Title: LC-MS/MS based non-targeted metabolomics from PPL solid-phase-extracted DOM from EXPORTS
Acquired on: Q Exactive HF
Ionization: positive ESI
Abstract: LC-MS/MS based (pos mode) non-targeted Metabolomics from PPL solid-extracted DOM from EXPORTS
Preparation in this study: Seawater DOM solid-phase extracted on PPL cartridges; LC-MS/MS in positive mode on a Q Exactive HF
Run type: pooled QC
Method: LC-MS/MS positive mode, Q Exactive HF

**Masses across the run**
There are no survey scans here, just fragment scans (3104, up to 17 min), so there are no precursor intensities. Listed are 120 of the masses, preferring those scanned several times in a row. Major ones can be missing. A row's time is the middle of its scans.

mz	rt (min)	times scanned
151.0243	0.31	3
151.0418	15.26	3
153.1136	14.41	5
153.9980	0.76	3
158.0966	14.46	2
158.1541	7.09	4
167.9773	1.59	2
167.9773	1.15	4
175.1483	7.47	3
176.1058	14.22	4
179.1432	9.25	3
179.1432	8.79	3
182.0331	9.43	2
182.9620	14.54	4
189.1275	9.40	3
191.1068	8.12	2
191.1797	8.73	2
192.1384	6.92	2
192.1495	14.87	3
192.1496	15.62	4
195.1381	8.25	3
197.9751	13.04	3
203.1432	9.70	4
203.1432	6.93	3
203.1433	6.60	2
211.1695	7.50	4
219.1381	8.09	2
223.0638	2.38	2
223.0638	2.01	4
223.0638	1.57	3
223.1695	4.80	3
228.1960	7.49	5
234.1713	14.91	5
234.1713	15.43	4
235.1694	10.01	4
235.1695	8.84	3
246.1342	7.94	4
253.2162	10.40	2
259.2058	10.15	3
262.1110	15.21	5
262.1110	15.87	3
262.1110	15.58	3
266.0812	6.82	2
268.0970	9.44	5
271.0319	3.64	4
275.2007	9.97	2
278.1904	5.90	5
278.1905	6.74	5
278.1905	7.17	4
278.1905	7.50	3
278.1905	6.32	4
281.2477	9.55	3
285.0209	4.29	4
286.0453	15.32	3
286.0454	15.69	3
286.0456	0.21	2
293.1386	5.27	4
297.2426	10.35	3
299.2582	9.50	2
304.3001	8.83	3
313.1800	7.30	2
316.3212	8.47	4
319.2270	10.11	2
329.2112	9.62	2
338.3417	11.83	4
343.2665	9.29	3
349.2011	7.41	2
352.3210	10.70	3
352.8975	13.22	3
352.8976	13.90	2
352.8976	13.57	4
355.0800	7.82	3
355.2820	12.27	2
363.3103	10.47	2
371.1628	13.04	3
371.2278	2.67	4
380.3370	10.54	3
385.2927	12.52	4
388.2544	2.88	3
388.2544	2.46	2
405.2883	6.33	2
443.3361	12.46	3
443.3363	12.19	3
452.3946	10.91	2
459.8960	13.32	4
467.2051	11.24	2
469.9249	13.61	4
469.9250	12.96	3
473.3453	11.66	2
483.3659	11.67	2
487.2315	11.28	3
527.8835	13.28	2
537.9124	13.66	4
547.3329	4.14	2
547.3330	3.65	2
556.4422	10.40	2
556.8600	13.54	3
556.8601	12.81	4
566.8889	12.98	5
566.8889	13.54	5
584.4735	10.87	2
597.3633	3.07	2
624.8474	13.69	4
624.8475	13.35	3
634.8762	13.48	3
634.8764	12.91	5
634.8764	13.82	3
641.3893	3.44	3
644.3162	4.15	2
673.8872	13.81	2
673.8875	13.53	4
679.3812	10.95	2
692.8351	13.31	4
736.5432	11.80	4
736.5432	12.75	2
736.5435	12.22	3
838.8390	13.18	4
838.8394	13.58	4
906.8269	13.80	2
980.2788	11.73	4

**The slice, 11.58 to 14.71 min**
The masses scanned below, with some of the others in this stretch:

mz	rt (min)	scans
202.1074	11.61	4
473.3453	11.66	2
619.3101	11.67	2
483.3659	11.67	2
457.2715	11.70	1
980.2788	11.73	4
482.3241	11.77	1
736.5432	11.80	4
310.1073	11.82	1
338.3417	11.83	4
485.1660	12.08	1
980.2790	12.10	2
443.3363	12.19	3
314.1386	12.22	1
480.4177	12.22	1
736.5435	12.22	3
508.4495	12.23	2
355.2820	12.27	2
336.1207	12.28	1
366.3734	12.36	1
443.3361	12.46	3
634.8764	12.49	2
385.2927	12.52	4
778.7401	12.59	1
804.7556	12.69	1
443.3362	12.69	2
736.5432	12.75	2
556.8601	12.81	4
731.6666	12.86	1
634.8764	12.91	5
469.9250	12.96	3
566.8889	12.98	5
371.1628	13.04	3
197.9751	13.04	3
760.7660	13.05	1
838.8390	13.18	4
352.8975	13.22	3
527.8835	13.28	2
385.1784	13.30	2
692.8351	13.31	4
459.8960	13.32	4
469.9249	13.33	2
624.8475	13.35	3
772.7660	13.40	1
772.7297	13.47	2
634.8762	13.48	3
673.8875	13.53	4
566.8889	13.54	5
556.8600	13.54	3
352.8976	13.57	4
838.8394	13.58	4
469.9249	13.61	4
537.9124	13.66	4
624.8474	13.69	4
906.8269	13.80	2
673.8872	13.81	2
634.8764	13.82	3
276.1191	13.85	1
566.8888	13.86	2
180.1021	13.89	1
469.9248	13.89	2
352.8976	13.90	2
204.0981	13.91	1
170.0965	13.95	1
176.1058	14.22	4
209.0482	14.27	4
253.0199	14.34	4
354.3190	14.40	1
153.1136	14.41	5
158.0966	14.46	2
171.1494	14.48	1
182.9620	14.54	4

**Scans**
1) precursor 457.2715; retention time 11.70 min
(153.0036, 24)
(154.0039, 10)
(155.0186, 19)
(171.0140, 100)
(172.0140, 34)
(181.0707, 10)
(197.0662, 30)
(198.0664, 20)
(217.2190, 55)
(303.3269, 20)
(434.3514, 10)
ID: Ion formula C26H42KO4+; adduct and structure open. Another ion of the same compound would help confirm this. Much of the strong signal is not assigned to this ion.

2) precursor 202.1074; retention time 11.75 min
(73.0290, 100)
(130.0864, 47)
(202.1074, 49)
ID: Ion formula C9H16NO4+; adduct and structure open. Confidence 0.99. Class: Carboxylic acids and derivatives.
Peak assignments:
73.0290 C3H5O2+
130.0864 C6H12NO2+
202.1074 C9H16NO4+ precursor

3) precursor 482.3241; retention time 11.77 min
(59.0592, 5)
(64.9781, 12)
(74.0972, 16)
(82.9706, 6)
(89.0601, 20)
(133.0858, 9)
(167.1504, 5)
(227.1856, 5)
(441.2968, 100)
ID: Tentative composition C28H45NNaO4+. Another ion of the same compound would help confirm this.

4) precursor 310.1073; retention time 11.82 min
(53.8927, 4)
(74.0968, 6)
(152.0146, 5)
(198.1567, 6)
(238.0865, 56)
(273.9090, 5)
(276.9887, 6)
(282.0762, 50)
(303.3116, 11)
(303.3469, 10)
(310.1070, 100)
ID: C18H16NO4+; most likely C18H15NO4 as [M+H]+. No structure assigned. Confidence 0.77.
Candidates for C18H15NO4 [M+H]+, with the chance of each:
0.27 ethyl 4-(1,3-dioxo-4H-isoquinolin-2-yl)benzoate, CCOC(=O)c1ccc(N2C(=O)Cc3ccccc3C2=O)cc1
0.10 ethyl 2-(4-hydroxyphenyl)-4-oxoquinoline-1-carboxylate, CCOC(=O)n1c(-c2ccc(O)cc2)cc(=O)c2ccccc21
0.63 not listed
Peak assignments:
238.0865 C15H12NO2+
282.0762 C16H12NO4+
310.1070 C18H16NO4+ precursor

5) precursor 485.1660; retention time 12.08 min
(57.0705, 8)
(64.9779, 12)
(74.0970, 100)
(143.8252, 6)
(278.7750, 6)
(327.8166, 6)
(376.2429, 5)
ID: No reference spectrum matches. No formula scored well. Fragments with one fitting formula: 74.0970 C4H12N+, 57.0705 C4H9+.

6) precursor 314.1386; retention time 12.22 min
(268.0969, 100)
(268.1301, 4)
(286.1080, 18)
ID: [M+H]+ of C18H19NO4: Coumarin 314, CCOC(=O)c1cc2cc3c4c(c2oc1=O)CCCN4CCC3. Confidence 0.93.
Candidates for C18H19NO4 [M+H]+, with the chance of each:
0.93 Coumarin 314, CCOC(=O)c1cc2cc3c4c(c2oc1=O)CCCN4CCC3
0.07 not listed
Peak assignments:
268.0969 C16H14NO3+
286.1080 C16H16NO4+

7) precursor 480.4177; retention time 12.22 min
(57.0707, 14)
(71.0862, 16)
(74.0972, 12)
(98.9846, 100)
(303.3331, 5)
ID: Tentative composition C26H59NO4P+. Confidence 0.50.
Peak assignments:
57.0707 C4H9+
71.0862 C5H11+
98.9846 H4O4P+

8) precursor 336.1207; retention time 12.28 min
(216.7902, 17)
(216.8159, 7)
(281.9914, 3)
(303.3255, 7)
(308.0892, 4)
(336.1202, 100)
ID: Comes out with scan 6, and together they fit one molecule, C18H19NO4, as [M+H]+ there and [M+Na]+ here. The ion is then C18H19NNaO4+.

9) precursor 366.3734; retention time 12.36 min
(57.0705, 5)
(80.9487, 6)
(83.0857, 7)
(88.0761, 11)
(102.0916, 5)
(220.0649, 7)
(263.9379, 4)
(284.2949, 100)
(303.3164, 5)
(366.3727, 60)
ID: Tentatively N-cyclohexyloctadecanamide, CCCCCCCCCCCCCCCCCC(=O)NC1CCCCC1 or a related isomer (C24H47NO, [M+H]+). Confidence 0.69.
Peak assignments:
57.0705 C4H9+
83.0857 C6H11+
88.0761 C4H10NO+
102.0916 C5H12NO+
284.2949 C18H38NO+
366.3727 C24H48NO+ precursor

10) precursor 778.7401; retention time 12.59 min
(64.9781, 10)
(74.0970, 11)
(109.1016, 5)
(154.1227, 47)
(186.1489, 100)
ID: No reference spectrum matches. No formula scored well. Fragments with one fitting formula: 154.1227 C9H16NO+, 74.0970 C4H12N+.

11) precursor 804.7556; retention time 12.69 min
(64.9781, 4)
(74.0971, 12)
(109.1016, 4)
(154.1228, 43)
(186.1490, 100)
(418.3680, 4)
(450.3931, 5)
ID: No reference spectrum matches. No formula scored well. Fragments with one fitting formula: 154.1228 C9H16NO+, 74.0971 C4H12N+.

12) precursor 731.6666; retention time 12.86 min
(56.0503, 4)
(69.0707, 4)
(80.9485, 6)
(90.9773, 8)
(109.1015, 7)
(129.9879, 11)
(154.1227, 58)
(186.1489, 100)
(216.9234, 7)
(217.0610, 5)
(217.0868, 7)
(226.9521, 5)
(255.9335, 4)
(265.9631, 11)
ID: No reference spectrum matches. Candidate ion formulas, none certain: C46H87N2O4+, score 0.64. The first would be C46H86N2O4 as [M+H]+. Assuming C46H87N2O4+: assigned product ions: 217.0868 C13H13O3+, 186.1489 C10H20NO2+, 154.1227 C9H16NO+, 109.1015 C8H13+, 69.0707 C5H9+, 56.0503 C3H6N+.

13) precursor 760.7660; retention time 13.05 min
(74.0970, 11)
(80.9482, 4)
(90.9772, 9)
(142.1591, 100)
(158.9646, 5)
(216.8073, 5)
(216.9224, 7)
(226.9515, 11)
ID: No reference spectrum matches. No formula scored well. Fragments with one fitting formula: 142.1591 C9H20N+, 74.0970 C4H12N+.

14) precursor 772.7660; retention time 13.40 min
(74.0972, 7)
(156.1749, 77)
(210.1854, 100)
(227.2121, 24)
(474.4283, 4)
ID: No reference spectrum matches. No formula scored well. Fragments with one fitting formula: 156.1749 C10H22N+, 74.0972 C4H12N+.

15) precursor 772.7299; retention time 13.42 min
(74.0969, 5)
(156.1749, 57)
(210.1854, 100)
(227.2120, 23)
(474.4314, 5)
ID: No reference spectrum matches. No formula scored well. Fragments with one fitting formula: 156.1749 C10H22N+, 74.0969 C4H12N+.

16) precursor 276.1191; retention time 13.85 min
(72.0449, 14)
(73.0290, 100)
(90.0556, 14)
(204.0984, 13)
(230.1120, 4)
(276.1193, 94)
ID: Ion formula C10H18N3O6+; adduct and structure open. Confidence 0.96.
Peak assignments:
72.0449 C3H6NO+
73.0290 C3H5O2+
90.0556 C3H8NO2+
204.0984 C7H14N3O4+
276.1193 C10H18N3O6+ precursor

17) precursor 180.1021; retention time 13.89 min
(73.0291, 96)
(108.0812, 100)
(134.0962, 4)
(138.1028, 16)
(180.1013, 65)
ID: Ion formula C10H14NO2+; adduct and structure open. Confidence 1.00.
Candidates for C10H13NO2 [M+H]+, with the chance of each:
0.07 3-hydroxy-N-(4-methylphenyl)propanamide, Cc1ccc(NC(=O)CCO)cc1
0.03 5-(3-hydroxypropionyl)-2,3-dihydro-1H-pyrrolizine, O=C(CCO)c1ccc2n1CCC2
0.90 not listed
Peak assignments:
73.0291 C3H5O2+
108.0812 C7H10N+
134.0962 C9H12N+
180.1013 C10H14NO2+ precursor

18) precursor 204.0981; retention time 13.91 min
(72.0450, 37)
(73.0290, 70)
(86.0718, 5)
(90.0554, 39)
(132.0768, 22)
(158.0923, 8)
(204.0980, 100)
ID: Tentative composition C7H14N3O4+. Confidence 0.82.
Peak assignments:
72.0450 C3H6NO+
73.0290 C3H5O2+
86.0718 C3H8N3+
90.0554 C3H8NO2+
132.0768 C4H10N3O2+
158.0923 C6H12N3O2+
204.0980 C7H14N3O4+ precursor

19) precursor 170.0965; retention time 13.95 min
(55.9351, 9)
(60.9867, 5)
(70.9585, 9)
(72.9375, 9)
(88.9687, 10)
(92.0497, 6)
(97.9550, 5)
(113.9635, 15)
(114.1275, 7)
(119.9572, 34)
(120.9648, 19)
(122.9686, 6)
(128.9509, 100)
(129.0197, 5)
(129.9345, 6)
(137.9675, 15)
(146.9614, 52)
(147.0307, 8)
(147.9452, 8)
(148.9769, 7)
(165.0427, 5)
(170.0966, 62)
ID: Ion formula C12H12N+; adduct and structure open. Much of the strong signal is not assigned to this ion.

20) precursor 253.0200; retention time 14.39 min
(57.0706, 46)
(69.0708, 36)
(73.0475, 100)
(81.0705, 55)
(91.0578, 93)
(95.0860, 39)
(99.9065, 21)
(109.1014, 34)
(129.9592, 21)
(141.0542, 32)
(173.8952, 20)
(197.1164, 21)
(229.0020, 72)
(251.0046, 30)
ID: Likely siloxane background ion. This scan alone may not settle the call. Confidence 0.93.

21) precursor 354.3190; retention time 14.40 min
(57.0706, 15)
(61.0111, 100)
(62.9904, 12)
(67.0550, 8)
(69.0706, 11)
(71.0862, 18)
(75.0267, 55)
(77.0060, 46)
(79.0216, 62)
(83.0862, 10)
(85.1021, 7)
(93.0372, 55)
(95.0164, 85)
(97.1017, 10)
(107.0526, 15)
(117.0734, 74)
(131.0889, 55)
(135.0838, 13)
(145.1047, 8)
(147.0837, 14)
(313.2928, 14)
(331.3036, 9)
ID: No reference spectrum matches. No formula scored well. Fragments with one fitting formula: 97.1017 C7H13+, 83.0862 C6H11+, 71.0862 C5H11+.

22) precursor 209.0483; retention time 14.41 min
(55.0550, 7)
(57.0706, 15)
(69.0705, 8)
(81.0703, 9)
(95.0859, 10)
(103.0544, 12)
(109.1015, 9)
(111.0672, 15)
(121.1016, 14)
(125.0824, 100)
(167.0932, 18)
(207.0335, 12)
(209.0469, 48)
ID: Likely inorganic or metal-containing ion. This scan alone may not settle the call. Confidence 0.78.

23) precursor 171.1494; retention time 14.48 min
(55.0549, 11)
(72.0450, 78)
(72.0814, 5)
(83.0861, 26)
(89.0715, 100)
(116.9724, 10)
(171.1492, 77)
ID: C9H19N2O+; most likely C9H18N2O as [M+H]+. No structure assigned. Confidence 0.90.
Candidates for C9H18N2O [M+H]+, with the chance of each:
0.14 3-Cyclohexyl-1,1-dimethylurea, CN(C)C(=O)NC1CCCCC1
0.86 not listed
Peak assignments:
55.0549 C4H7+
72.0450 C3H6NO+
72.0814 C4H10N+
83.0861 C6H11+
89.0715 C3H9N2O+
171.1492 C9H19N2O+ precursor

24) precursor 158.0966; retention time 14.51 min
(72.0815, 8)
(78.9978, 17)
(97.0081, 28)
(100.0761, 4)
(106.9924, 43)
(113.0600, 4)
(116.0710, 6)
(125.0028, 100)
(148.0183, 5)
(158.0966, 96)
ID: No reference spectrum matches. No formula scored well.

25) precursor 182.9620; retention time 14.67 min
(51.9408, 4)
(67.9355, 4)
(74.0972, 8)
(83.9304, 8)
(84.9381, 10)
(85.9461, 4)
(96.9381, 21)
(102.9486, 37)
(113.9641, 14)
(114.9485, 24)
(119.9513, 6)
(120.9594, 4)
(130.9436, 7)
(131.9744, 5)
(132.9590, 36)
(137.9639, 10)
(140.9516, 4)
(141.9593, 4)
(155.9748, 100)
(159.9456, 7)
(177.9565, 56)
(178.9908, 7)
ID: Likely inorganic or metal-containing ion. Confidence 0.80.

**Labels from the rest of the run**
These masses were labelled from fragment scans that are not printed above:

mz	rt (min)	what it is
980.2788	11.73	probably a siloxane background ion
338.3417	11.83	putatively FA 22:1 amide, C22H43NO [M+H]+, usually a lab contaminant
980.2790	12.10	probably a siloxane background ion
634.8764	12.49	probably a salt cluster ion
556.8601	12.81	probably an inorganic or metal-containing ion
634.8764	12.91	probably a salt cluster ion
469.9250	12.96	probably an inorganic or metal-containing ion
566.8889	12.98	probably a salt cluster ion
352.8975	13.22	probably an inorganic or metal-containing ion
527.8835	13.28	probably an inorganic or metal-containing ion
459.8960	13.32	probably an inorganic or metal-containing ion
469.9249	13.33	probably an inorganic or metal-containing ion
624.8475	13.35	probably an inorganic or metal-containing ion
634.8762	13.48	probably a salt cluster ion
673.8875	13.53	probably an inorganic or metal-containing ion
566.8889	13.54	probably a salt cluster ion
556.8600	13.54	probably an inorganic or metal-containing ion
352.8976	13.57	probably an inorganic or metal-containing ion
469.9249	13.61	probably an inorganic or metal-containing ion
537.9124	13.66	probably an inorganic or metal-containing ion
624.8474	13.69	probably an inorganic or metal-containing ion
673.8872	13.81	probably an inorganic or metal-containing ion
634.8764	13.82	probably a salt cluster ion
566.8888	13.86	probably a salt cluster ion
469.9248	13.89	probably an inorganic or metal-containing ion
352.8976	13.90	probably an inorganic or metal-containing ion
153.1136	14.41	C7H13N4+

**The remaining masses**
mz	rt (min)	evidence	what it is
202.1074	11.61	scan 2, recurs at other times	C9H16NO4+ (perhaps background, or a peak's tail)
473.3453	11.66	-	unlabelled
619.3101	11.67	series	probably an ethoxylated polymer, in a series with steps of C2H4O
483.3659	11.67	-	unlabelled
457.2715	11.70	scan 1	probably C26H42KO4+ (the spectrum may be mixed)
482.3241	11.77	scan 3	tentatively C28H45NNaO4+
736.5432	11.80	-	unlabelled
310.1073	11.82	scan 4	probably C18H15NO4 [M+H]+
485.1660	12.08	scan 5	unlabelled
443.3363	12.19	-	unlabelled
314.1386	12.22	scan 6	Coumarin 314, C18H19NO4 [M+H]+, usually a lab contaminant
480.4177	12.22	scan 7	tentatively C26H59NO4P+
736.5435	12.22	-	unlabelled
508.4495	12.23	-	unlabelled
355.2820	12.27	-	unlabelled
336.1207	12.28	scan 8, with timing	probably [M+Na]+ of the molecule that gives 314.1386 (Coumarin 314), usually a lab contaminant
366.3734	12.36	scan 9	tentatively N-cyclohexyloctadecanamide or an isomer, C24H47NO [M+H]+, usually a lab contaminant
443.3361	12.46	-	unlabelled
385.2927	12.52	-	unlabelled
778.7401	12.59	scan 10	unlabelled
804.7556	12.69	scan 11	unlabelled
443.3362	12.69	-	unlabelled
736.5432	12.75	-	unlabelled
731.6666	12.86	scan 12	unlabelled
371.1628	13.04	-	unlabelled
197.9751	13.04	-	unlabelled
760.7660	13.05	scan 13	unlabelled
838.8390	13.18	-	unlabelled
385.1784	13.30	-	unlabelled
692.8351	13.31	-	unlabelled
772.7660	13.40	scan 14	unlabelled
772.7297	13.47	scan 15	unlabelled
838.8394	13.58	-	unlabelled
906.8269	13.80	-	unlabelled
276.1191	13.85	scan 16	C10H18N3O6+
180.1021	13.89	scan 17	C10H14NO2+
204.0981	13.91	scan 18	tentatively C7H14N3O4+
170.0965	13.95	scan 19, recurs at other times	probably C12H12N+ (the spectrum may be mixed) (perhaps background, or a peak's tail)
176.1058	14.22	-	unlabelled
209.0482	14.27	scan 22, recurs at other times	probably an inorganic or metal-containing ion (perhaps background, or a peak's tail)
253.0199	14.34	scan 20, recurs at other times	probably a siloxane background ion (perhaps background, or a peak's tail)
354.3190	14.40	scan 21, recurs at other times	unlabelled (perhaps background, or a peak's tail)
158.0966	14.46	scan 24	unlabelled
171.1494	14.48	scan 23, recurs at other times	probably C9H18N2O [M+H]+ (perhaps background, or a peak's tail)
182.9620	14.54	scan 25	probably an inorganic or metal-containing ion

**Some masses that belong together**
- At 12.22 min, 2 masses probably come from one molecule, Coumarin 314 (C18H19NO4), usually a lab contaminant: 314.1386 [M+H]+ and 336.1207 [M+Na]+.